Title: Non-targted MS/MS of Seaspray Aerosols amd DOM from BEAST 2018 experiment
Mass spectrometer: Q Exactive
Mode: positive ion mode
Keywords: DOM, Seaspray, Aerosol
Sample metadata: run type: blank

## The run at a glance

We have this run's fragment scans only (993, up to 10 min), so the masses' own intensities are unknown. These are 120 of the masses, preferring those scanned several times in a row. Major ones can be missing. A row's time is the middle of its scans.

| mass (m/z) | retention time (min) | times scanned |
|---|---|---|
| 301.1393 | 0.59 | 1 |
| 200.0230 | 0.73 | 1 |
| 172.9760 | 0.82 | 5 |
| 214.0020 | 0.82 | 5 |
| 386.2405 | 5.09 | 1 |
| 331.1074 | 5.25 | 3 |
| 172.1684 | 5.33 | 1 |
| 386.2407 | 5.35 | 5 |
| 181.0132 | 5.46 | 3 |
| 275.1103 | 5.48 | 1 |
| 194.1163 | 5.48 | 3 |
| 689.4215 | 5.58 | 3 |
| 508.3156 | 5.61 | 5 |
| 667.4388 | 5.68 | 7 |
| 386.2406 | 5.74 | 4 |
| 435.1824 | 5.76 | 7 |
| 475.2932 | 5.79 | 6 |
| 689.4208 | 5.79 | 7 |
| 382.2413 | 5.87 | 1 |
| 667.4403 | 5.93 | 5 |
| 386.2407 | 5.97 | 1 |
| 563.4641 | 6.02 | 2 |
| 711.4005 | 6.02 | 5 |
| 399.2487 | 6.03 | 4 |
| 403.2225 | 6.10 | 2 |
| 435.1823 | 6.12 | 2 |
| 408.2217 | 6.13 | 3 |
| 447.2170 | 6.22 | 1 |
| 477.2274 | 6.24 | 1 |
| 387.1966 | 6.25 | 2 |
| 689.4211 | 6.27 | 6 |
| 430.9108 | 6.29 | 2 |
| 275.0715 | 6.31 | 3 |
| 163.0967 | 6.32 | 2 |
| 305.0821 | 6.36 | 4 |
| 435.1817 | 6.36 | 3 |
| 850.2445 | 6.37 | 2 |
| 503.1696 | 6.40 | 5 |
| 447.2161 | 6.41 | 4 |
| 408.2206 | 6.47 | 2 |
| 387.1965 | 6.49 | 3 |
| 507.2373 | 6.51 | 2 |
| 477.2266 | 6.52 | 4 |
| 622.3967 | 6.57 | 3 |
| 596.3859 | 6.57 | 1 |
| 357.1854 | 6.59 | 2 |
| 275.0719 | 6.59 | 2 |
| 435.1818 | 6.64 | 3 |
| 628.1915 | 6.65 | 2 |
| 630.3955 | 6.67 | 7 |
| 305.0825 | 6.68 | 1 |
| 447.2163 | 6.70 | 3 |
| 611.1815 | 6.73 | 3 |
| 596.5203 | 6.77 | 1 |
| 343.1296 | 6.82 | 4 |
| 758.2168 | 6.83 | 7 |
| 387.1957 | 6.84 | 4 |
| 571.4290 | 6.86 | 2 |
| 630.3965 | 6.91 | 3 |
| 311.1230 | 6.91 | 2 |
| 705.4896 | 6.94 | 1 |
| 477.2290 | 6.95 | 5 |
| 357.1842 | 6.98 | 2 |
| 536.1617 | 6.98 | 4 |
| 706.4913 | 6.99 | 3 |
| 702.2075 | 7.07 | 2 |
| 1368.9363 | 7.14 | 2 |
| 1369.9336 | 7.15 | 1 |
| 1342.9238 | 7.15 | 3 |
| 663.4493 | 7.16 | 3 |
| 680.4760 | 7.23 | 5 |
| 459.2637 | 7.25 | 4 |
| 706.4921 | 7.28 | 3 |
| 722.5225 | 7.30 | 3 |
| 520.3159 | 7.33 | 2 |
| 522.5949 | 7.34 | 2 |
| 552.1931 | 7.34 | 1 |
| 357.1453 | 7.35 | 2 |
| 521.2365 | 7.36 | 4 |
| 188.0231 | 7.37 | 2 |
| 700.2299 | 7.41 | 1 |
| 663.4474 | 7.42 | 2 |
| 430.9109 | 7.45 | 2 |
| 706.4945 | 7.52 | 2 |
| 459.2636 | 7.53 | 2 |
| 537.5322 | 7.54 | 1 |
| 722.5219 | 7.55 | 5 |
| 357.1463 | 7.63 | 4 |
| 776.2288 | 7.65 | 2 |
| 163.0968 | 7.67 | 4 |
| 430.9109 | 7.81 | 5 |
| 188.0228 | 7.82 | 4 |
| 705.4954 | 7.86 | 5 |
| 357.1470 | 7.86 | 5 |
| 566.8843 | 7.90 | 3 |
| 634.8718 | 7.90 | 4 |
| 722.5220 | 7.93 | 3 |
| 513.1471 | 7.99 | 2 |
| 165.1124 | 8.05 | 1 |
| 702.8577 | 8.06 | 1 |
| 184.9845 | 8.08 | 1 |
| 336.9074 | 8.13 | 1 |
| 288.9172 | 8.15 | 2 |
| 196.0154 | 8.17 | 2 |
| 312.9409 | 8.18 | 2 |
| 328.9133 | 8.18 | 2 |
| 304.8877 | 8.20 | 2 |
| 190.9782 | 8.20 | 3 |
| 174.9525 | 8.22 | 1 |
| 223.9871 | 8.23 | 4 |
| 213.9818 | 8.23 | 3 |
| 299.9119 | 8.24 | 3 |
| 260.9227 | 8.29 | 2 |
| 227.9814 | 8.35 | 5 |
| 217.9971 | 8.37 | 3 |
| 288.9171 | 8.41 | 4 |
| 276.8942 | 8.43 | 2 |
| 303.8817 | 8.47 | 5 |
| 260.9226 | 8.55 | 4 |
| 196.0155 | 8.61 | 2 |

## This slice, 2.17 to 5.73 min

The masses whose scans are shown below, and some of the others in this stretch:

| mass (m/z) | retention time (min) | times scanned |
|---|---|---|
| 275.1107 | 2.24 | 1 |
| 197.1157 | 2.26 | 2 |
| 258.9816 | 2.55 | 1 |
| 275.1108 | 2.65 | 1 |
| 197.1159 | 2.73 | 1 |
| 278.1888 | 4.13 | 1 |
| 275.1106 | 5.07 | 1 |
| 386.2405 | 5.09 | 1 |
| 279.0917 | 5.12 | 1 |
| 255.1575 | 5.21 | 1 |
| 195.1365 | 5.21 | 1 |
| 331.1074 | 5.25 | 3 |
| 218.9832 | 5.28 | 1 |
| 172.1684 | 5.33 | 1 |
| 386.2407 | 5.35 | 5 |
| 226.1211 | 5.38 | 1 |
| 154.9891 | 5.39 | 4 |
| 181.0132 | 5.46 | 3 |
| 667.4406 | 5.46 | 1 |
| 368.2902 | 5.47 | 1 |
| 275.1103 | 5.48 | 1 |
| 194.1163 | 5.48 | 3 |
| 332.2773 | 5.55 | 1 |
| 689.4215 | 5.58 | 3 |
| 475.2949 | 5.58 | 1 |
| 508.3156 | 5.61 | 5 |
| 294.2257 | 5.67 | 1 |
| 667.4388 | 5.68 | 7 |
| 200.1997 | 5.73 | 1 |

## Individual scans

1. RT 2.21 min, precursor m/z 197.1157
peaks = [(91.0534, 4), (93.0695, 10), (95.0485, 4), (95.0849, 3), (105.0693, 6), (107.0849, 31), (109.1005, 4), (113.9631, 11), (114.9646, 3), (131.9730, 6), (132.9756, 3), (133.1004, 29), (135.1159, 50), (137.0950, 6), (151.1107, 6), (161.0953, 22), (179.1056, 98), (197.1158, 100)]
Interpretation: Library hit: Loliolide; C11H16O3; [M+H]+; C1(C)(C)CC(O)CC2(C)OC(=O)C=C12. (Organoheterocyclic compounds > Benzofurans)

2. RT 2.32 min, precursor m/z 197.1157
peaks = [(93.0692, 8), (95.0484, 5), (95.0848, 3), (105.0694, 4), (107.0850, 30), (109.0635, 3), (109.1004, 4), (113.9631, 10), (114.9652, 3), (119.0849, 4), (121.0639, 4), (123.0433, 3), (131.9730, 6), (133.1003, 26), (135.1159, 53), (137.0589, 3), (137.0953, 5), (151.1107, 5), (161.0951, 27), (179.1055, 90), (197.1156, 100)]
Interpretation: Level 2: Loliolide | C11H16O3 | [M+H]+ | CC1(C)CC(O)CC2(C)OC(=O)C=C12. (Organoheterocyclic compounds / Benzofurans)

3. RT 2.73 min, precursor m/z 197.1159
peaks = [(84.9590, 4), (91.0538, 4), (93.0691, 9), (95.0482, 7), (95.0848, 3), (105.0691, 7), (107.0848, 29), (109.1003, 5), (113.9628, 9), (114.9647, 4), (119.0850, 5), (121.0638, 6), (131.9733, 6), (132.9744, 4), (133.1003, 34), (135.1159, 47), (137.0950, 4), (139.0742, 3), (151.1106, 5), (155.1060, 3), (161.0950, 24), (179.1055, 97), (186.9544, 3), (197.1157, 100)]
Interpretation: Neutral formula C11H16O3 ([M+H]+); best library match Loliolide, SMILES CC1(C)CC(O)CC2(C)OC(=O)C=C12. Belongs to Organoheterocyclic compounds > Benzofurans.

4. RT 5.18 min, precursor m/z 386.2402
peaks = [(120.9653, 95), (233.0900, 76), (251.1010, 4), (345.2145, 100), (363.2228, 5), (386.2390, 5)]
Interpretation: The ion is C18H38NNaO4P+. This ion alone may not settle the call. Confidence 0.97.

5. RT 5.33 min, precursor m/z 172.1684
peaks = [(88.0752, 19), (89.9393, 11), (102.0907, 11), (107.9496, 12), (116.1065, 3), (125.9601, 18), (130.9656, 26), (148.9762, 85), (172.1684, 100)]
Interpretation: Likely formula C10H21NO ([M+H]+, ion C10H22NO+). Much of the strong signal is not assigned to this ion.

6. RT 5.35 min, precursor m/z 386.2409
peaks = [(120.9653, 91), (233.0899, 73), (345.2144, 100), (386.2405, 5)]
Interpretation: The ion is C18H38NNaO4P+. This ion alone may not settle the call. Confidence 0.97.

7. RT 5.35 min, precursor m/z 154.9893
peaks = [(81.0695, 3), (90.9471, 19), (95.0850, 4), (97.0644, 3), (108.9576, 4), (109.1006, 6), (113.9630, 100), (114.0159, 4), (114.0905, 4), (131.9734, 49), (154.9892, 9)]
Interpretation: Likely iron adduct ion: FeC4H7N2O+. Confidence 0.92.

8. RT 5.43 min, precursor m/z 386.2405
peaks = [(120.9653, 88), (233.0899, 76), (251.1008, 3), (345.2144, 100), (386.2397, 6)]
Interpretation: The ion is C18H38NNaO4P+. This ion alone may not settle the call. Confidence 0.97.

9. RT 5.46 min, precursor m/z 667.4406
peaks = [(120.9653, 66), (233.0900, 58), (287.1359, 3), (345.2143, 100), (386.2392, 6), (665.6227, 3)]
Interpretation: The ion is C32H70NaO8P2+. Confidence 0.99. Likely class: Organic phosphoric acids and derivatives.

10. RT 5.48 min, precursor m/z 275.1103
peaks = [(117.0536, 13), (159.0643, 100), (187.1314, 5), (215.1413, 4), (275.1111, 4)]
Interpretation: Ion formula probably C12H19O7+. Confidence 0.70.
Possible structures for C12H18O7 [M+H]+ (probability): 2,3-diacetyloxypropyl 4-oxopentanoate, CC(=O)CCC(=O)OCC(COC(C)=O)OC(C)=O: 25%; CC(=O)CCC(=O)OC(COC(C)=O)COC(C)=O (in silico): 9%; none of these: 66%

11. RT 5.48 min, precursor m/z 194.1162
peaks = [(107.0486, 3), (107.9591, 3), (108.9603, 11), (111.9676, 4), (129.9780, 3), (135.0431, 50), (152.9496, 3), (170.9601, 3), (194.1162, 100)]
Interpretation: The ion is C11H16NO2+. Confidence 0.96.
Possible structures for C11H16NO2 [M]+ (probability): (4-carboxyphenyl)methyl-trimethylazanium, C[N+](C)(C)Cc1ccc(C(=O)O)cc1: 49%; none of these: 51%

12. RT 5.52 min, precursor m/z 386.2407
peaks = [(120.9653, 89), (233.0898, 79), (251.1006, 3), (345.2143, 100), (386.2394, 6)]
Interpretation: The ion is C18H38NNaO4P+. This ion alone may not settle the call. Confidence 0.97.

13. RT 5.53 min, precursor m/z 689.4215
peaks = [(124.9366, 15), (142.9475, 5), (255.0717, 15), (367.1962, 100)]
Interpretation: Best formula C33H62ClF3N6O as [M+K]+; not identified further.

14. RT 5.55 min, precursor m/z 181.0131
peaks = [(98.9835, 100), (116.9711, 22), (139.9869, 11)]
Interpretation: Likely inorganic or metal-containing ion. Confidence 0.80.

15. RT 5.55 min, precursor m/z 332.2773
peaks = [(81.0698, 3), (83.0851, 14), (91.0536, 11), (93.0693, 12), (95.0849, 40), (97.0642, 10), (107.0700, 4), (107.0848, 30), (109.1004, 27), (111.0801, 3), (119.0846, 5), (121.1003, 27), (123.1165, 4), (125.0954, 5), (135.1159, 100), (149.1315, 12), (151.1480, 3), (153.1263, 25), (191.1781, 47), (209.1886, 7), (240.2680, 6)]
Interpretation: Likely formula C18H34O4 ([M+NH4]+, ion C18H38NO4+). Confidence 0.89.
Possible structures for C18H34O4 [M+NH4]+ (probability): CC(C)CC(C)(C#CC(C)(CC(C)C)OCCO)OCCO: 29%; none of these: 71%

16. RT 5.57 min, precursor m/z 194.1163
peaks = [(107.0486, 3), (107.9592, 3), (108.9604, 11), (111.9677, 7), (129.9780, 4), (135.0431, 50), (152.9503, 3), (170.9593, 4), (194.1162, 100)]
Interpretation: The ion is C11H16NO2+. Confidence 0.96.
Possible structures for C11H16NO2 [M]+ (probability): (4-carboxyphenyl)methyl-trimethylazanium, C[N+](C)(C)Cc1ccc(C(=O)O)cc1: 49%; none of these: 51%

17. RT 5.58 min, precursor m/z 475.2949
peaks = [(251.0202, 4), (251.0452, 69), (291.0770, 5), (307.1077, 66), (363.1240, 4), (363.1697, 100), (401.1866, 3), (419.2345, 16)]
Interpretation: [M+H]+ of C28H43O4P; best candidate, uncertain: bis(2,4-ditert-butylphenyl) hydrogen phosphate, CC(C)(C)c1ccc(OP(=O)(O)Oc2ccc(C(C)(C)C)cc2C(C)(C)C)c(C(C)(C)C)c1. Confidence 0.59. Likely class: Organic phosphoric acids and derivatives.
Possible structures for C28H43O4P [M+H]+ (probability): bis(2,4-ditert-butylphenyl) hydrogen phosphate, CC(C)(C)c1ccc(OP(=O)(O)Oc2ccc(C(C)(C)C)cc2C(C)(C)C)c(C(C)(C)C)c1: 59%; none of these: 41%

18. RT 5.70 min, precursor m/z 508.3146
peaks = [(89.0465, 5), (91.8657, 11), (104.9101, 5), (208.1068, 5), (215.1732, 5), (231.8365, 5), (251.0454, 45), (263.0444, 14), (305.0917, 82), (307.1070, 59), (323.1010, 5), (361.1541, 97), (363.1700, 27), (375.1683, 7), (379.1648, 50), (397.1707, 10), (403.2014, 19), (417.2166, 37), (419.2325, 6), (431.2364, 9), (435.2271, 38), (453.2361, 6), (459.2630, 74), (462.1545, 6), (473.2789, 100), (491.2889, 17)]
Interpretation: Precursor loses NH3 to 491.2889, H2O + NH3 to 473.2789.

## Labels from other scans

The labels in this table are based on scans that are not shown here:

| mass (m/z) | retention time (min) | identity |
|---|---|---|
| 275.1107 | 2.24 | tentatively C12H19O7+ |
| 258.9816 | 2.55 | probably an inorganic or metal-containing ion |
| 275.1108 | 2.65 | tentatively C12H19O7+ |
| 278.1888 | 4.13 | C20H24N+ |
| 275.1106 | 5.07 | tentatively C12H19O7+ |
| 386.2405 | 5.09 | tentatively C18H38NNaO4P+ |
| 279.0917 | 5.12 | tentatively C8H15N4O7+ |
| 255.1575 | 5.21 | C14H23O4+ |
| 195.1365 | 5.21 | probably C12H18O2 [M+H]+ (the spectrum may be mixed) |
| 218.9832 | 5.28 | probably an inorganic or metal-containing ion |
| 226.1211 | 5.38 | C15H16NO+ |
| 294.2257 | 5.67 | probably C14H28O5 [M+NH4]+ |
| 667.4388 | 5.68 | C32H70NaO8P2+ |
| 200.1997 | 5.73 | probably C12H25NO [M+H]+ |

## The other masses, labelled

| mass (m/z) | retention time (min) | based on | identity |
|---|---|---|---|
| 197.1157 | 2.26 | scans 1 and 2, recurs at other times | putatively Loliolide, C11H16O3 [M+H]+ (perhaps background, or a peak's tail) |
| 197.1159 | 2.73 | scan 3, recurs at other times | putatively Loliolide, C11H16O3 [M+H]+ (perhaps background, or a peak's tail) |
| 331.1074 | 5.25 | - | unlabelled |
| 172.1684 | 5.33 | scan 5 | probably C10H21NO [M+H]+ (the spectrum may be mixed) |
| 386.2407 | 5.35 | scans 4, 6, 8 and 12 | probably C18H38NNaO4P+ |
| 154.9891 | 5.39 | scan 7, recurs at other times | probably an iron adduct ion (perhaps background, or a peak's tail) |
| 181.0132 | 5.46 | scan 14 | probably an inorganic or metal-containing ion |
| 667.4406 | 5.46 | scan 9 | C32H70NaO8P2+ |
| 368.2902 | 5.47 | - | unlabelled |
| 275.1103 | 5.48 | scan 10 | tentatively C12H19O7+ |
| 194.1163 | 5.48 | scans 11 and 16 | C11H16NO2+ |
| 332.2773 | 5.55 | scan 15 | probably C18H34O4 [M+NH4]+ |
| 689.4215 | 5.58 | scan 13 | probably C33H62ClF3N6O [M+K]+ |
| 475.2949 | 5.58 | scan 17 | tentatively bis(2,4-ditert-butylphenyl) hydrogen phosphate, C28H43O4P [M+H]+, usually a lab contaminant |
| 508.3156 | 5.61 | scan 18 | unlabelled |